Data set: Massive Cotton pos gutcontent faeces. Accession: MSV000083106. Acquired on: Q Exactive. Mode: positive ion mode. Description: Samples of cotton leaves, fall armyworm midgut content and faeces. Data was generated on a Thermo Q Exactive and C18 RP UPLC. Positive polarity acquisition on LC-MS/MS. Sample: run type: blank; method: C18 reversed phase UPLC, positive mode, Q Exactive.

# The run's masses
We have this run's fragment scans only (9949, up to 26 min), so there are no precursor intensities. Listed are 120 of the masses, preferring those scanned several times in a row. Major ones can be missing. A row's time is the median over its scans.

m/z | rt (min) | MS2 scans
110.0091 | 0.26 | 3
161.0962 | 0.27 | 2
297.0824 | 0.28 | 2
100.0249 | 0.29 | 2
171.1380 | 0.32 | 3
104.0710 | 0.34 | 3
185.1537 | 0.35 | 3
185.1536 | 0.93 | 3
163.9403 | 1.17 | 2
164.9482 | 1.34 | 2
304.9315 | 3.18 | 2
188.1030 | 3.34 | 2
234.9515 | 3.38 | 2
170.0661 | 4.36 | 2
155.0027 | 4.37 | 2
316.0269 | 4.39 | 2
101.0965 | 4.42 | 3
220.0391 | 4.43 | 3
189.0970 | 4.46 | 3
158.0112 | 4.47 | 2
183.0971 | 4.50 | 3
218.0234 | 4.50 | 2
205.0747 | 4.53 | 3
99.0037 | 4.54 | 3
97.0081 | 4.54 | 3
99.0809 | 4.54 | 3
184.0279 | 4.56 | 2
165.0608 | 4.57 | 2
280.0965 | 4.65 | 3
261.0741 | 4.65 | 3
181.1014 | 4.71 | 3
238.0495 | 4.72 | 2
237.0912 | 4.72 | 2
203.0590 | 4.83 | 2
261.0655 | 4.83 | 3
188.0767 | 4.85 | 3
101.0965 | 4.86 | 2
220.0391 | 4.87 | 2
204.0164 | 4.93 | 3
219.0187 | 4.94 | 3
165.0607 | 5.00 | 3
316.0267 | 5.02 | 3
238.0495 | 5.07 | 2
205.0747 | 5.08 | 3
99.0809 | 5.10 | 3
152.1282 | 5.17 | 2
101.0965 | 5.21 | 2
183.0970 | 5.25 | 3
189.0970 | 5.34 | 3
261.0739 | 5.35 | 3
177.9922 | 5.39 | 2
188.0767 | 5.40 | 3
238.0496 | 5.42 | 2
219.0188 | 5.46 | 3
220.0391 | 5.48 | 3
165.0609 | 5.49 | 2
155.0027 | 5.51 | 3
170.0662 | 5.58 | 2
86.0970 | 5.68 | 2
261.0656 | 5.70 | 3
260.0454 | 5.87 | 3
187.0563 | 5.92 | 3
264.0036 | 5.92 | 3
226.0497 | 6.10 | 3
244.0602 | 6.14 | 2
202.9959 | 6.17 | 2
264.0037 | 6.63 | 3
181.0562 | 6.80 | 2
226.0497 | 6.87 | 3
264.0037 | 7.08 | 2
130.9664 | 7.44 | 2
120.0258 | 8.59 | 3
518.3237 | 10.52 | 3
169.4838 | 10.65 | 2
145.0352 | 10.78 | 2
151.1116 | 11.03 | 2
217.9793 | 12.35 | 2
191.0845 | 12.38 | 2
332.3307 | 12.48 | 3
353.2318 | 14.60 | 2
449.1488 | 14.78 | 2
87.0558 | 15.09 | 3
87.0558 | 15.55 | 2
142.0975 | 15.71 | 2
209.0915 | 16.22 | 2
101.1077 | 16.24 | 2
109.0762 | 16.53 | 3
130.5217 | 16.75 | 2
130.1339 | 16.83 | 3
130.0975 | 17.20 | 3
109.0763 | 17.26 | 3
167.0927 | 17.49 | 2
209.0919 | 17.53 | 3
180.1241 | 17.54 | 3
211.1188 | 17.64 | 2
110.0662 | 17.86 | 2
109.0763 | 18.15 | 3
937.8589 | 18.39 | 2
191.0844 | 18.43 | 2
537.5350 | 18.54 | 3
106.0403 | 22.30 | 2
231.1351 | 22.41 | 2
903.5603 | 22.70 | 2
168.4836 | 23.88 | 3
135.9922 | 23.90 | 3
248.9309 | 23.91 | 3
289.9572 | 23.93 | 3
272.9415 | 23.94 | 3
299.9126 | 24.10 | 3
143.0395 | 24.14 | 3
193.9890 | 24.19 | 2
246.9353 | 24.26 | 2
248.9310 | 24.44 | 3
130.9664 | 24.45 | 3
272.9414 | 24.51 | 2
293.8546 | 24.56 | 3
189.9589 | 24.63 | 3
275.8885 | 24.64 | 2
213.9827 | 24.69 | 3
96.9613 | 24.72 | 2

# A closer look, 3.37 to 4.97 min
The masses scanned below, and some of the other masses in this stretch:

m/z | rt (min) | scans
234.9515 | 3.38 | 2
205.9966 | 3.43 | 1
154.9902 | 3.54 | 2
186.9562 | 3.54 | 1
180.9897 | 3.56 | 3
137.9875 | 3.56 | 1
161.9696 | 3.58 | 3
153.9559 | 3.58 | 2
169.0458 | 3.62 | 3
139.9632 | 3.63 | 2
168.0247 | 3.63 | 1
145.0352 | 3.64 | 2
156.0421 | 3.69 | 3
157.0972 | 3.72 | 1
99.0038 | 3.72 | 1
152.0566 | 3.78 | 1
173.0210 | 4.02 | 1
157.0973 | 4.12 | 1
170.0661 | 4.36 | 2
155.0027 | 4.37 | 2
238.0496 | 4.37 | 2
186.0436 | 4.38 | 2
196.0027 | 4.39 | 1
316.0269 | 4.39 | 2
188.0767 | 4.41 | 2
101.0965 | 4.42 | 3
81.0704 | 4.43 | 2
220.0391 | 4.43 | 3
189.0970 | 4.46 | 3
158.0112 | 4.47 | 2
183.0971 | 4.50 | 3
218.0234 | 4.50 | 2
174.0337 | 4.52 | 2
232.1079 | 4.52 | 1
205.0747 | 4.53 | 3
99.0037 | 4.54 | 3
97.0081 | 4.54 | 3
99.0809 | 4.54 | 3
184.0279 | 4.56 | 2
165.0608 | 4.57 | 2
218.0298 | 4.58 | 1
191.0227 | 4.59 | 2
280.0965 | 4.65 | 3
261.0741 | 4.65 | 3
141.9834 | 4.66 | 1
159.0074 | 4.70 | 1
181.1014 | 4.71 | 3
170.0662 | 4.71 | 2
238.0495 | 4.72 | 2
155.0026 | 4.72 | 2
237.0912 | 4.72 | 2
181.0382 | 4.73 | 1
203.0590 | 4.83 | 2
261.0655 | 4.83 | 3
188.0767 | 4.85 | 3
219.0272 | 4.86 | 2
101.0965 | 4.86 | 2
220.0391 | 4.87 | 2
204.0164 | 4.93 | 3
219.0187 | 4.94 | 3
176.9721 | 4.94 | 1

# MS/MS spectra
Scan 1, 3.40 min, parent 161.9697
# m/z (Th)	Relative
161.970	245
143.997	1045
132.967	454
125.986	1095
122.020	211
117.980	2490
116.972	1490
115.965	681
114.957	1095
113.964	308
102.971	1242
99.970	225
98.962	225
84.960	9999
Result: Reads as inorganic or metal-containing ion.

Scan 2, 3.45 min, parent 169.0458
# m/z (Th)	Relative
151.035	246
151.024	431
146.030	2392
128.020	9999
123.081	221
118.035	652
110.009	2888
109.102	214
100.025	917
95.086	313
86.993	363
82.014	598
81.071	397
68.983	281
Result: Likely magnesium adduct ion: MgC5H9N2O3+.

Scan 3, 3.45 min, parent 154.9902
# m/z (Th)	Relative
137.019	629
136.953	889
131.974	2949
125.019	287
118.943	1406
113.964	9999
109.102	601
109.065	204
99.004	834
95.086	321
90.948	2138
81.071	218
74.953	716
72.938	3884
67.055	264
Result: Reads as inorganic or metal-containing ion.

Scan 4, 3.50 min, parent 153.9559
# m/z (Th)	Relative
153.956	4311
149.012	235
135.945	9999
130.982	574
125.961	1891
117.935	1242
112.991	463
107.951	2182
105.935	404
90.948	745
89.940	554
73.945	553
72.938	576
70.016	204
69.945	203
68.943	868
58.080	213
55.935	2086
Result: Reads as inorganic or metal-containing ion.

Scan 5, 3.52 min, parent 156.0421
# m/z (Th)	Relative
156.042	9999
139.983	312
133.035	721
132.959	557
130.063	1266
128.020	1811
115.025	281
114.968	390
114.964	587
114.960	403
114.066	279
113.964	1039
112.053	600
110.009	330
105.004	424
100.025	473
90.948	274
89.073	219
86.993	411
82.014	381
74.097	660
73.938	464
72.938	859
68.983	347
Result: Precursor loses CO2 to 112.053. No confident formula. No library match.

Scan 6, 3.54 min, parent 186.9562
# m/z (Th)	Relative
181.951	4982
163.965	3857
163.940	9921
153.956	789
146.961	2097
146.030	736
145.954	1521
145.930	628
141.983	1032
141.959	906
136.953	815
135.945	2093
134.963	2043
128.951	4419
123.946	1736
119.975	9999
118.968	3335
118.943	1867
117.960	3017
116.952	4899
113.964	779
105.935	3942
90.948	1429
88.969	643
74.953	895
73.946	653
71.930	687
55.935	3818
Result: Reads as inorganic or metal-containing ion.

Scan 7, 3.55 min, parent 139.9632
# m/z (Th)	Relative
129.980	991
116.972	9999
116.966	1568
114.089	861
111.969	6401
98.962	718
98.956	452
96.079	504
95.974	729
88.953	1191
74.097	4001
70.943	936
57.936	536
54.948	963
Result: Reads as inorganic or metal-containing ion.

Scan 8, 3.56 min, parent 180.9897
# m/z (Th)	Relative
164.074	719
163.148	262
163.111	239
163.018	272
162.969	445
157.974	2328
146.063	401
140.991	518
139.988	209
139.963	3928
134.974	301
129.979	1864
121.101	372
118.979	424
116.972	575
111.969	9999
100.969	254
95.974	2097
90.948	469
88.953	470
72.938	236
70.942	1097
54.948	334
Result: Reads as inorganic or metal-containing ion.

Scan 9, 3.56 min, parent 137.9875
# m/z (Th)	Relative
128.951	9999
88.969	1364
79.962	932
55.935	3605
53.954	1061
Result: Reads as inorganic or metal-containing ion.

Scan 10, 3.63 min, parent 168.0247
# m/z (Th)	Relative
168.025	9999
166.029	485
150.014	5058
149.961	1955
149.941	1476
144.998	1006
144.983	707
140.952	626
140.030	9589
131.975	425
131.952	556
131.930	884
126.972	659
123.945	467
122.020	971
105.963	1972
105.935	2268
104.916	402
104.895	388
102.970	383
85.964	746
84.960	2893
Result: Best ion formula, uncertain: C4H11NO2PS+.

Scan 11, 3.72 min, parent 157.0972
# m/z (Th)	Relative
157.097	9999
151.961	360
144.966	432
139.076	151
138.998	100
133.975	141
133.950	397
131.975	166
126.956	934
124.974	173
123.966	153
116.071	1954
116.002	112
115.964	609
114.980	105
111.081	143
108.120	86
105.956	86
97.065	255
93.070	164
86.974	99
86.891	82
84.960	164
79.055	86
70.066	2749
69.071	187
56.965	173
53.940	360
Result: Composition C7H13N2O2+; not identified further.
Peak formulas, by exact mass:
- m/z 157.097 C7H13N2O2+ (precursor)
- m/z 116.071 C5H10NO2+
- m/z 97.065 C6H9O+
- m/z 70.066 C4H8N+
- m/z 69.071 C5H9+

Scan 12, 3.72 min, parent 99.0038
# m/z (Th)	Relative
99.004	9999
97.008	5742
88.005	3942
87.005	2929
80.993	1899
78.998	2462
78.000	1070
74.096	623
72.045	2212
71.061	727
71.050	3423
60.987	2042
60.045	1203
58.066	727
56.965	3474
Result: Precursor loses H2O to 80.993, HF to 78.998. No confident formula. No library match.

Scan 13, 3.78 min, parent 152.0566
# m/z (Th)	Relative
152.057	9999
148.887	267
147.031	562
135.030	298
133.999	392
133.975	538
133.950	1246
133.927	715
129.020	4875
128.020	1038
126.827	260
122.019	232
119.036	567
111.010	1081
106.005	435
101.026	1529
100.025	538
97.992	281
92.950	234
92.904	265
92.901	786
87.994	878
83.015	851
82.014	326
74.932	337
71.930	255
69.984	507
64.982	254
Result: Best ion formula, uncertain: C5H6N5O+.

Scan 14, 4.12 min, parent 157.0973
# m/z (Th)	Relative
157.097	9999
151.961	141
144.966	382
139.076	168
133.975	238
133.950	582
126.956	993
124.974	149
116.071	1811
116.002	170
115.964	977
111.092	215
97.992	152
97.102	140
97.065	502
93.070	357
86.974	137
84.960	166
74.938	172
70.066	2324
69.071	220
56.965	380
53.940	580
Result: Composition C7H13N2O2+; not identified further.
Peak formulas, by exact mass:
- m/z 157.097 C7H13N2O2+ (precursor)
- m/z 116.071 C5H10NO2+
- m/z 111.092 C6H11N2+
- m/z 97.065 C6H9O+
- m/z 70.066 C4H8N+
- m/z 69.071 C5H9+

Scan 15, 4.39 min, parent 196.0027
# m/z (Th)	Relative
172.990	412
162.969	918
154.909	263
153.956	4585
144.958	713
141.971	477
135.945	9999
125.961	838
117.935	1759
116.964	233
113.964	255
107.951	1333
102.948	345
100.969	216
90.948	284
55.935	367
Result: Reads as inorganic or metal-containing ion.

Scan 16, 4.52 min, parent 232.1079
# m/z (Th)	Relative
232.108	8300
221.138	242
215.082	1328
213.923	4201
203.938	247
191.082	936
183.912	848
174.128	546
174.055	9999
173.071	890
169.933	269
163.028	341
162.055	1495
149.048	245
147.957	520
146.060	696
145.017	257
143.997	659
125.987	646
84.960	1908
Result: Best ion formula, uncertain: C12H14N3O2+. This spectrum alone may not be enough to confirm it.
Peak formulas, by exact mass:
- m/z 232.108 C12H14N3O2+ (precursor)
- m/z 215.082 C12H11N2O2+
- m/z 191.082 C10H11N2O2+
- m/z 174.055 C10H8NO2+
- m/z 173.071 C10H9N2O+
- m/z 162.055 C9H8NO2+
- m/z 146.060 C9H8NO+

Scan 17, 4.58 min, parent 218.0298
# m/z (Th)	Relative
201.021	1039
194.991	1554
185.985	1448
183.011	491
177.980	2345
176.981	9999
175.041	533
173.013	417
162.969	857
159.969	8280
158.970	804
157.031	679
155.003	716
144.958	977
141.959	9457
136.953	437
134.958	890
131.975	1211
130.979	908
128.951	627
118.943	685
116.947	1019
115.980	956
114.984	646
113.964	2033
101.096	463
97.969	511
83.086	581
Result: Reads as inorganic or metal-containing ion.

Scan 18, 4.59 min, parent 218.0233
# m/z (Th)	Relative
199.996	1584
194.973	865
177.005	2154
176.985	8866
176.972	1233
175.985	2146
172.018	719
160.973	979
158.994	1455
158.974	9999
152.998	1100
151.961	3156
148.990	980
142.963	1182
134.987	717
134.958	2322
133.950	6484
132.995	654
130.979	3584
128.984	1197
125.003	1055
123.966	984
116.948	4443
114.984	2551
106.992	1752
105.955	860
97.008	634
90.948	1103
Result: Reads as inorganic or metal-containing ion.

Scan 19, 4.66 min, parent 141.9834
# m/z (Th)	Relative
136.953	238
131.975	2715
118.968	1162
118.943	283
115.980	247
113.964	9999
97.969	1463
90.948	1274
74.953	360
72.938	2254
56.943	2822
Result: Reads as inorganic or metal-containing ion.

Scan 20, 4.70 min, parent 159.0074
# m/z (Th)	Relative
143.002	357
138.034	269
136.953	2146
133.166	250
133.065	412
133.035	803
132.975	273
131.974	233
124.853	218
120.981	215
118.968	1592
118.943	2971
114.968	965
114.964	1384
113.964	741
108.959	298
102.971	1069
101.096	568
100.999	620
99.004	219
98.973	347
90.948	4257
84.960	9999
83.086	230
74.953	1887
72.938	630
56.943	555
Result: Reads as inorganic or metal-containing ion.

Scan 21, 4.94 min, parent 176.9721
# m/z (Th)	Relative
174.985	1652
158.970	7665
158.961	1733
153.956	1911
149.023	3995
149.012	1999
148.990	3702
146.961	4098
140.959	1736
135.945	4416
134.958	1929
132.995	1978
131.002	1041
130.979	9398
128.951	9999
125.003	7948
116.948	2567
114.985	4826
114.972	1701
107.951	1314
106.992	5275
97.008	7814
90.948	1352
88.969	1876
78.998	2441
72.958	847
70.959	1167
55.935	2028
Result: Reads as inorganic or metal-containing ion.

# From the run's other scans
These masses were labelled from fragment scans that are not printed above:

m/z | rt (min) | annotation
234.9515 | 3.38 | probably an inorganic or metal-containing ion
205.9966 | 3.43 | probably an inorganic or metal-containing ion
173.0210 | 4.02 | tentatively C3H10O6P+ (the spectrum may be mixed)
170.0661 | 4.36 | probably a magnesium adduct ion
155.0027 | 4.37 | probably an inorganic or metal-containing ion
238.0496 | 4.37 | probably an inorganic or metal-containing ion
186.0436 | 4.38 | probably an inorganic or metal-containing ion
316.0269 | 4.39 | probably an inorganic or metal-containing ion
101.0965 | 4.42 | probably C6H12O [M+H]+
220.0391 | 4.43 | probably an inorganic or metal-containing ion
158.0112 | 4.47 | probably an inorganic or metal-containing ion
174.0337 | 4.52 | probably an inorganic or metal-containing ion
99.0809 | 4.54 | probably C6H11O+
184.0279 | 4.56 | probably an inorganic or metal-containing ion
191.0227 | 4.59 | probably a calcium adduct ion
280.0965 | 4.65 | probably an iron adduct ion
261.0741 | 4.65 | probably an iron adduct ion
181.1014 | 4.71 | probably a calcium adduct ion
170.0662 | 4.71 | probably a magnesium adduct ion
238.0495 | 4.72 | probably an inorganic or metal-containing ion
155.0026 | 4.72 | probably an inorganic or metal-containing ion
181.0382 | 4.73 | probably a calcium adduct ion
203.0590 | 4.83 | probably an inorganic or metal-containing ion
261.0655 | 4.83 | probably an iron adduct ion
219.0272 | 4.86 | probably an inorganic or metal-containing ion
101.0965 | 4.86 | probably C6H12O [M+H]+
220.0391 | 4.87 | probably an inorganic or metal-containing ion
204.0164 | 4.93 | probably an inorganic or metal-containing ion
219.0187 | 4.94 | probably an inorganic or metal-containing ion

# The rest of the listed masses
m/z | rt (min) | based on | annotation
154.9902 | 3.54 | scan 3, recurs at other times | probably an inorganic or metal-containing ion (perhaps background, or a peak's tail)
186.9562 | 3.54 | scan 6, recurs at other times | probably an inorganic or metal-containing ion (perhaps background, or a peak's tail)
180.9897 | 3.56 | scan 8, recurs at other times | probably an inorganic or metal-containing ion (perhaps background, or a peak's tail)
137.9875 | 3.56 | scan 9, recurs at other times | probably an inorganic or metal-containing ion (perhaps background, or a peak's tail)
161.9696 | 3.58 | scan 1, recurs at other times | probably an inorganic or metal-containing ion (perhaps background, or a peak's tail)
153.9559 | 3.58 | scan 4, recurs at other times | probably an inorganic or metal-containing ion (perhaps background, or a peak's tail)
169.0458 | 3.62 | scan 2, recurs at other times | probably a magnesium adduct ion (perhaps background, or a peak's tail)
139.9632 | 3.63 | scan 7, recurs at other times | probably an inorganic or metal-containing ion (perhaps background, or a peak's tail)
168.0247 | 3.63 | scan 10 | tentatively C4H11NO2PS+
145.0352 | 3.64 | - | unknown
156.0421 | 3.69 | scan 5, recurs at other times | unknown (perhaps background, or a peak's tail)
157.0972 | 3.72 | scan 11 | C7H13N2O2+
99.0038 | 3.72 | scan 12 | unknown
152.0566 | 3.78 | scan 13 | tentatively C5H6N5O+
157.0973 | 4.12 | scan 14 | C7H13N2O2+
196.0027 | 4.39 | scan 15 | probably an inorganic or metal-containing ion
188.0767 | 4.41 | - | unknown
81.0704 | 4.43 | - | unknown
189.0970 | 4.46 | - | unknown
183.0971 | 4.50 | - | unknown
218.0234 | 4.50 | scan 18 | probably an inorganic or metal-containing ion
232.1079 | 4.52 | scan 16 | tentatively C12H14N3O2+
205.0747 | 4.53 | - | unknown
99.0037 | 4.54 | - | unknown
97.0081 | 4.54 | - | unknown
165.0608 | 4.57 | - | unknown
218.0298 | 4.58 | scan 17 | probably an inorganic or metal-containing ion
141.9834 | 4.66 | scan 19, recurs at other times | probably an inorganic or metal-containing ion (perhaps background, or a peak's tail)
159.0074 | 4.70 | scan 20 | probably an inorganic or metal-containing ion
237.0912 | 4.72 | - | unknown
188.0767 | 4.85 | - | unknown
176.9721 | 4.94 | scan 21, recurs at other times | probably an inorganic or metal-containing ion (perhaps background, or a peak's tail)